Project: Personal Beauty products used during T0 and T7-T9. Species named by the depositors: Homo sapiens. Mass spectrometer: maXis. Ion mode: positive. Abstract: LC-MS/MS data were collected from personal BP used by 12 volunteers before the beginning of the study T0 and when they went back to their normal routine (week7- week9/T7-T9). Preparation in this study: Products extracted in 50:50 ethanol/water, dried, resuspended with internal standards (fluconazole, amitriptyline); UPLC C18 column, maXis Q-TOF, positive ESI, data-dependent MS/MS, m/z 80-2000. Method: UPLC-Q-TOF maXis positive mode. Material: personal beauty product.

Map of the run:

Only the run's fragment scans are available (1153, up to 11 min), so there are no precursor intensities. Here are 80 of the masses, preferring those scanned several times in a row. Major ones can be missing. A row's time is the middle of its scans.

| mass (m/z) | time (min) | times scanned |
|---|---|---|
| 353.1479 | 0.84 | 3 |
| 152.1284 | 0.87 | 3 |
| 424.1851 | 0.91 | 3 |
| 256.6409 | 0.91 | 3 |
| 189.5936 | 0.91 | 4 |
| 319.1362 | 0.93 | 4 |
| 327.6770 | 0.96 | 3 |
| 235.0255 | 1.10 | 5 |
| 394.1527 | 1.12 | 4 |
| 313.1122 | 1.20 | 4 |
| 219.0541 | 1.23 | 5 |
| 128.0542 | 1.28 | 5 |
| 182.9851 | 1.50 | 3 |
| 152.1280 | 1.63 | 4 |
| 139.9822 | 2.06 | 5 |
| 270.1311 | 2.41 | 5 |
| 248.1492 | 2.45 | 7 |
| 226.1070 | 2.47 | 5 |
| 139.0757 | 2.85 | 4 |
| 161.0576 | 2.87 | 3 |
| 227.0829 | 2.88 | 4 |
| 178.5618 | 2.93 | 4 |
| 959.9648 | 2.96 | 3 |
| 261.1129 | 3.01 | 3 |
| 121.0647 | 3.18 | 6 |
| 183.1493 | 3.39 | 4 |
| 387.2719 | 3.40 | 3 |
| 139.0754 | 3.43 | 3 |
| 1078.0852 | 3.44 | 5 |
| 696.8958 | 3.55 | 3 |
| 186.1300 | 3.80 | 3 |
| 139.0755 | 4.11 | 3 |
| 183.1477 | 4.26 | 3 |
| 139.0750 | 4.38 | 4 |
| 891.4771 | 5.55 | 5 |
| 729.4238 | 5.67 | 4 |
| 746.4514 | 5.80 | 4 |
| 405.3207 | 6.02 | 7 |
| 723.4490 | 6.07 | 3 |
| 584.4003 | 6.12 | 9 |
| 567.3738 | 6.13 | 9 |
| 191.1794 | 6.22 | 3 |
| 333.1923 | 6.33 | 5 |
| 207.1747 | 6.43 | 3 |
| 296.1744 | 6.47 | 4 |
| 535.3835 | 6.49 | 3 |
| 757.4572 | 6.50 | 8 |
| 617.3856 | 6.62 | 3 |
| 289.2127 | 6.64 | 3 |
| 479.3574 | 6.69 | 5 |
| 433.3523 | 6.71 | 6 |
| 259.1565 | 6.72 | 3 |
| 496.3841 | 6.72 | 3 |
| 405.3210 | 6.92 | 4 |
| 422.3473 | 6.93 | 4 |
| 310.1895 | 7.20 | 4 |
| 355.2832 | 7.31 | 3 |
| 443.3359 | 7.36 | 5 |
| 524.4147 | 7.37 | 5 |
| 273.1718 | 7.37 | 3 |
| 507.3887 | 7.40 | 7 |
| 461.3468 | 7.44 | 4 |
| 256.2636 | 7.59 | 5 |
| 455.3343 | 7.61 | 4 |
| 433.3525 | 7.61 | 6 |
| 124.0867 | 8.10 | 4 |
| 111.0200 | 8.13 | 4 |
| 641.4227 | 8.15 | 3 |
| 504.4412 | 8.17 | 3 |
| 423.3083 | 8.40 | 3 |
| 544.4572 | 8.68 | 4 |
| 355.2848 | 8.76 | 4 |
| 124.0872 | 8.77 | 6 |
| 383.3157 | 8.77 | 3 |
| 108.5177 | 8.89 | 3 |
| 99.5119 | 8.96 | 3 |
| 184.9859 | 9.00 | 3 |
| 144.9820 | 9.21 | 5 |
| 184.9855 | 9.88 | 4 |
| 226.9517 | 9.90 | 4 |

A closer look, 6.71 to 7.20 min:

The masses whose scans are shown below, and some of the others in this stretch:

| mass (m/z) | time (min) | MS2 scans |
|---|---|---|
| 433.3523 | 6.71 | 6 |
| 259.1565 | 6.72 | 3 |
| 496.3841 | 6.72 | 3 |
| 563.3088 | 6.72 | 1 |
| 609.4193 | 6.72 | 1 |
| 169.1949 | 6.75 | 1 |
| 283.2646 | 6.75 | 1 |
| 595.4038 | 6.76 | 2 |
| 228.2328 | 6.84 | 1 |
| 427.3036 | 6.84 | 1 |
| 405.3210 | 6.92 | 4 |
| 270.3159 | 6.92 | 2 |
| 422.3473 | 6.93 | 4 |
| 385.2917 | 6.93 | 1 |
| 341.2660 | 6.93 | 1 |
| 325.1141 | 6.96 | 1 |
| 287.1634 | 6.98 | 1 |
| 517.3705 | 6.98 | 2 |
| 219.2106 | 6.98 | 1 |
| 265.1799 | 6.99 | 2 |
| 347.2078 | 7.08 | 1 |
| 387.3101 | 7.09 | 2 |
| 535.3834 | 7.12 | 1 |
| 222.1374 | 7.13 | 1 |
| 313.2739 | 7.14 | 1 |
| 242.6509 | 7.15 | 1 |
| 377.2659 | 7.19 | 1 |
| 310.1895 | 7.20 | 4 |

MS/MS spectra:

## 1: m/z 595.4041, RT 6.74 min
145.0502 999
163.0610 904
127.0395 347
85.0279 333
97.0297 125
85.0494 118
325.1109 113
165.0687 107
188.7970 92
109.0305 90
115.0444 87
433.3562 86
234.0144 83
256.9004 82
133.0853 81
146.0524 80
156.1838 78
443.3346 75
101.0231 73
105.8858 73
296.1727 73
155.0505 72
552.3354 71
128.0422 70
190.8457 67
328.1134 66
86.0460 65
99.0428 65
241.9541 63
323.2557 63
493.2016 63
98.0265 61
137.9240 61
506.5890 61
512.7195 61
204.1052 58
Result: Small ions: 101.0231 C4H5O3+, 97.0297 C5H5O2+.

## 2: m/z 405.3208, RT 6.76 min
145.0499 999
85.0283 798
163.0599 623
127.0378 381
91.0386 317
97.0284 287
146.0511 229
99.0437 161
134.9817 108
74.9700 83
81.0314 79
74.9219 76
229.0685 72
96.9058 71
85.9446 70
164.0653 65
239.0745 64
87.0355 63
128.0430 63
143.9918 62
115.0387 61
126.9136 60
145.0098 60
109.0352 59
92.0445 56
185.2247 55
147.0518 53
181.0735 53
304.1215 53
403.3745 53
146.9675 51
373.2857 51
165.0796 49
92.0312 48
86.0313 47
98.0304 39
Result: C22H45O6+; most likely C22H44O6 as [M+H]+. No structure assigned. (p = 0.94). Likely class: Fatty Acyls.
Structure candidates for C22H44O6 [M+H]+, most likely first:
2-hexadecoxy-6-(hydroxymethyl)oxane-3,4,5-triol, CCCCCCCCCCCCCCCCOC1OC(CO)C(O)C(O)C1O (0.48)
not listed (0.52)
Peaks:
85.0283 = C4H5O2+
91.0386 = C3H7O3+
97.0284 = C5H5O2+
99.0437 = C5H7O2+
115.0387 = C5H7O3+
127.0378 = C6H7O3+
145.0499 = C6H9O4+
163.0599 = C6H11O5+
185.2247 = C13H29+

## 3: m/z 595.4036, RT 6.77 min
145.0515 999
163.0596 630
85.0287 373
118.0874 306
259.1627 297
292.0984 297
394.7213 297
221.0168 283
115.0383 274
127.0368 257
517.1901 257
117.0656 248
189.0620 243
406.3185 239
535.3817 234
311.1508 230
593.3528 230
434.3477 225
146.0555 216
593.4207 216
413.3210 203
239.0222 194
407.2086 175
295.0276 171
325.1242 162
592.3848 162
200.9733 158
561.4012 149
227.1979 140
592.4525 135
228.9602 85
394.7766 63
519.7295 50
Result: Losses from the precursor: C2H4O2 to 535.3817. Small ions: 118.0874 C5H12NO2+, 85.0287 C4H5O2+.

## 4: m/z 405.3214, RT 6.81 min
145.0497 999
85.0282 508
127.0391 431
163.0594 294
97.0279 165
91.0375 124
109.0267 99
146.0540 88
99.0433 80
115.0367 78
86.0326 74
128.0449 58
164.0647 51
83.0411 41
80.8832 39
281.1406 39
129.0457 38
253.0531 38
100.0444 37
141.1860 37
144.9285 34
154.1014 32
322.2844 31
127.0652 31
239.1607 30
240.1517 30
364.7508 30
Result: Tentatively 2-hexadecoxy-6-(hydroxymethyl)oxane-3,4,5-triol, CCCCCCCCCCCCCCCCOC1OC(CO)C(O)C(O)C1O or a related isomer (C22H44O6, [M+H]+). (p = 0.50). Likely class: Fatty Acyls.
Structure candidates for C22H44O6 [M+H]+, most likely first:
2-hexadecoxy-6-(hydroxymethyl)oxane-3,4,5-triol, CCCCCCCCCCCCCCCCOC1OC(CO)C(O)C(O)C1O (0.49)
not listed (0.51)
Peaks:
85.0282 = C4H5O2+
91.0375 = C3H7O3+
97.0279 = C5H5O2+
99.0433 = C5H7O2+
127.0391 = C6H7O3+
145.0497 = C6H9O4+
163.0594 = C6H11O5+

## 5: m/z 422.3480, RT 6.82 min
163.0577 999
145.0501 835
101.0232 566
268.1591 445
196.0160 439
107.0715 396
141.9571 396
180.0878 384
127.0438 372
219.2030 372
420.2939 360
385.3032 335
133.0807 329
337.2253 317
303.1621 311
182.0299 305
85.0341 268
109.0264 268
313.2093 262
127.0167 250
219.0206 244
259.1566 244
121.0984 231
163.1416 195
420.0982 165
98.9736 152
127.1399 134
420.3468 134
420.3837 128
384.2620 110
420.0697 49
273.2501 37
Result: Elutes with scan 4, and together they fit one molecule, C22H44O6, as [M+H]+ there and [M+NH4]+ here. The ion is then C22H48NO6+.

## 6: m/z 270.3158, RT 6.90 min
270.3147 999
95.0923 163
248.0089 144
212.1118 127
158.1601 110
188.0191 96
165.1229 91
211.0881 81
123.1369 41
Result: Tentative composition C18H40N+.

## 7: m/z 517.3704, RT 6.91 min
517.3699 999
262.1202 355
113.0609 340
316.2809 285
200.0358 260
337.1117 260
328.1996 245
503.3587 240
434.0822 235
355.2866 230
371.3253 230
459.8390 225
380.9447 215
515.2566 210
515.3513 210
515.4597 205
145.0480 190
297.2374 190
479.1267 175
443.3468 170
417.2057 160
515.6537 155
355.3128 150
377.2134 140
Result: Composition C26H54NaO8+; not identified further. Another ion of the same compound would help confirm this.

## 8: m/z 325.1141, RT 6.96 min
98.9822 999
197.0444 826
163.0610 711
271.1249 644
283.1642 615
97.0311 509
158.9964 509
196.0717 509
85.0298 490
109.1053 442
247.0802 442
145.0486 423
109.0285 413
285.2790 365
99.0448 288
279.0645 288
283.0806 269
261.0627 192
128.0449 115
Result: Composition C12H21O10+; not identified further.

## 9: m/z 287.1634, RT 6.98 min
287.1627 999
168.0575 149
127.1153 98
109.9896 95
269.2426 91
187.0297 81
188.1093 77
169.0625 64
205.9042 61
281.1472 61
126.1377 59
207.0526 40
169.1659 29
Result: Tentative composition C16H24NaO3+. Another ion of the same compound would help confirm this.

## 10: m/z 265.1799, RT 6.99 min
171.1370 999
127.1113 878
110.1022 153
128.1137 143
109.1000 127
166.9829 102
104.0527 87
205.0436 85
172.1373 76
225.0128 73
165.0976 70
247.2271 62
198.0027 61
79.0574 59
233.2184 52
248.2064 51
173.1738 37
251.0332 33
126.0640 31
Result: Tentative composition C16H25O3+. (p = 0.55).
Structure candidates for C16H24O3 [M+H]+, most likely first:
2-phenoxyethyl octanoate, CCCCCCCC(=O)OCCOc1ccccc1 (0.46)
not listed (0.54)
Peaks:
109.1000 = C8H13+
127.1113 = C8H15O+
171.1370 = C10H19O2+ (C6H6O lost)

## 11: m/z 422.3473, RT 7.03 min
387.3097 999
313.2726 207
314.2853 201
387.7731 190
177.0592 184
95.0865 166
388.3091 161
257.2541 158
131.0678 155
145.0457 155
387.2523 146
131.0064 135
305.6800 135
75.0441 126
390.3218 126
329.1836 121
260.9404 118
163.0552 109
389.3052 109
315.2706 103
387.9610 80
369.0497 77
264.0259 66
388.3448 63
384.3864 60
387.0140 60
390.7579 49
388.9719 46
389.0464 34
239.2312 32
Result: This mass peaks at the same time as that of scan 4, and together they fit one molecule, C22H44O6, as [M+H]+ there and [M+NH4]+ here. That would make the ion C22H48NO6+.

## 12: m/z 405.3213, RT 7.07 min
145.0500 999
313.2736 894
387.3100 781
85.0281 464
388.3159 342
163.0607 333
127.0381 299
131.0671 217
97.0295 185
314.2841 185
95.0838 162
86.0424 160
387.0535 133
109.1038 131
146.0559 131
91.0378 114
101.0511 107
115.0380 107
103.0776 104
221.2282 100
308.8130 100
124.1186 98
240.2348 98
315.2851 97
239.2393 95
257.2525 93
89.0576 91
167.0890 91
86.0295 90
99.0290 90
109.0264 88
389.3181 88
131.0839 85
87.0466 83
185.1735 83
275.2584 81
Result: Tentative composition C22H45O6+. (p = 0.72).
Structure candidates for C22H44O6 [M+H]+, most likely first:
2-hexadecoxy-6-(hydroxymethyl)oxane-3,4,5-triol, CCCCCCCCCCCCCCCCOC1OC(CO)C(O)C(O)C1O (0.29)
2-hexadecan-2-yloxy-6-(hydroxymethyl)oxane-3,4,5-triol, CCCCCCCCCCCCCCC(C)OC1OC(CO)C(O)C(O)C1O (0.05)
3-hexadecoxy-6-(hydroxymethyl)oxane-2,4,5-triol, CCCCCCCCCCCCCCCCOC1C(O)OC(CO)C(O)C1O (0.04)
not listed (0.62)
Peaks:
85.0281 = C4H5O2+
91.0378 = C3H7O3+
97.0295 = C5H5O2+
115.0380 = C5H7O3+
127.0381 = C6H7O3+
145.0500 = C6H9O4+
163.0607 = C6H11O5+
221.2282 = C16H29+
275.2584 = C16H35O3+
313.2736 = C19H37O3+ (C3H8O3 lost)
387.3100 = C22H43O5+ (H2O lost)

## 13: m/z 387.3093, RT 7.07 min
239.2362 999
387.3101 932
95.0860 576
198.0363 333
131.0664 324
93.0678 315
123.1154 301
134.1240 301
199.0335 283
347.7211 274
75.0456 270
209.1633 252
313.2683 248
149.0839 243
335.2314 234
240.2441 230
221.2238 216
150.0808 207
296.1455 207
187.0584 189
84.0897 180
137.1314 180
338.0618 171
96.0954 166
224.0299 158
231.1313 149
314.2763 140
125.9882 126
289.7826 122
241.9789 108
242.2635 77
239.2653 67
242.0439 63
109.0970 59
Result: Tentative composition C22H43O5+. Possibly formed in the source. Some main peaks are unassigned, so the spectrum may be mixed.

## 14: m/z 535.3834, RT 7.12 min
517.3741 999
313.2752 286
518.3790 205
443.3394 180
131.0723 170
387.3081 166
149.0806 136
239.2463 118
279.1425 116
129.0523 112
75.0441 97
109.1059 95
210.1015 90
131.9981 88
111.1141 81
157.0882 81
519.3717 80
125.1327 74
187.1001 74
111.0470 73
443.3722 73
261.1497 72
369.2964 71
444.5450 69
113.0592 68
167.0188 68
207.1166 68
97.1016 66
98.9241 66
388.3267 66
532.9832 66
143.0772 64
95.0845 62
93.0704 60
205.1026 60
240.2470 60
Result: Losses from the precursor: H2O to 517.3741. Small ions: 125.1327 C9H17+, 97.1016 C7H13+, 93.0704 C7H9+, 75.0441 C3H7O2+. Ranked ion formulas (unconfirmed): C29H51N4O5+, score 0.17; C27H52N4NaO5+, score 0.12.

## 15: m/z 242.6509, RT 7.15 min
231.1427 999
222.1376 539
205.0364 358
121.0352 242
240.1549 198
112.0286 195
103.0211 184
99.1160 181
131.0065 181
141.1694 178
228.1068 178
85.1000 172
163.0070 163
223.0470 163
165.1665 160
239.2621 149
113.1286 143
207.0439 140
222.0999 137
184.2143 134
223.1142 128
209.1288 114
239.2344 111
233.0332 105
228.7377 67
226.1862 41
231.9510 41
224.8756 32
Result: Unassigned.

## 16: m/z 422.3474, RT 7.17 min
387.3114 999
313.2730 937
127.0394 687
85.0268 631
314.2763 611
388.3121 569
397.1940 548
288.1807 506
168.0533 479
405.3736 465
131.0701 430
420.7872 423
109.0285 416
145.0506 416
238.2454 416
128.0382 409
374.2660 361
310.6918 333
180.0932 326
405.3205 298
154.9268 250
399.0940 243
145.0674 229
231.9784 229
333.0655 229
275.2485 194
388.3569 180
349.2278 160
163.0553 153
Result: This mass peaks at the same time as that of scan 4, and together they fit one molecule, C22H44O6, as [M+H]+ there and [M+NH4]+ here. So this ion is probably C22H48NO6+.

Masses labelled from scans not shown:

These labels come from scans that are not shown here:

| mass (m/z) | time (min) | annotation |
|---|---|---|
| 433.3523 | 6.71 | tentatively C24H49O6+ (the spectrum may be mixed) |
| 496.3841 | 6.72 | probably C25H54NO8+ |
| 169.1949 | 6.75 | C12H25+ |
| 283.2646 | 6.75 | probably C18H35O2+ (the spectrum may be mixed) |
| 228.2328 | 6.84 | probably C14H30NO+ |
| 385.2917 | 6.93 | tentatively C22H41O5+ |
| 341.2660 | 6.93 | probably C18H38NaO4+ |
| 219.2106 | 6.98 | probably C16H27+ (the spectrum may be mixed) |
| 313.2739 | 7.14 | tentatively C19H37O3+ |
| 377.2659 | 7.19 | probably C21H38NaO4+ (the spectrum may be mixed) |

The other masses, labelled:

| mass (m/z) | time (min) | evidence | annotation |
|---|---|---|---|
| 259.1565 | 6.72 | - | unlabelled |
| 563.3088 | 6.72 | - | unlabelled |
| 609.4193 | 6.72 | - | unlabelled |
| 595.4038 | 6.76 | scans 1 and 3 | unlabelled |
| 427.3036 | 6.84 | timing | probably [M+Na]+ of the molecule that gives 405.3210 (C22H44O6) |
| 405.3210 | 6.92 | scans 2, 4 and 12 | tentatively 2-hexadecoxy-6-(hydroxymethyl)oxane-3,4,5-triol or an isomer, C22H44O6 [M+H]+ |
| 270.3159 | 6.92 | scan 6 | tentatively C18H40N+ |
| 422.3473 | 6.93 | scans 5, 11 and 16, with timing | probably [M+NH4]+ of the molecule that gives 405.3210 (C22H44O6) |
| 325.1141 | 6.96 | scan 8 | probably C12H21O10+ |
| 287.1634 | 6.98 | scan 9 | tentatively C16H24NaO3+ |
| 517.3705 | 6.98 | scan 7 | probably C26H54NaO8+ |
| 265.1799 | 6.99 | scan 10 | tentatively C16H25O3+ |
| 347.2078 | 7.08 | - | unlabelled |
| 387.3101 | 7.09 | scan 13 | tentatively C22H43O5+ (the spectrum may be mixed) |
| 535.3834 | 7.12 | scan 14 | unlabelled |
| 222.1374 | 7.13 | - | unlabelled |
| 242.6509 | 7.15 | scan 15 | unlabelled |
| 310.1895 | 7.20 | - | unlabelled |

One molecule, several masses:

- At 6.92 min, 3 masses probably come from one molecule, tentatively 2-hexadecoxy-6-(hydroxymethyl)oxane-3,4,5-triol or an isomer (C22H44O6): 405.3210 [M+H]+, 427.3036 [M+Na]+ and 422.3473 [M+NH4]+.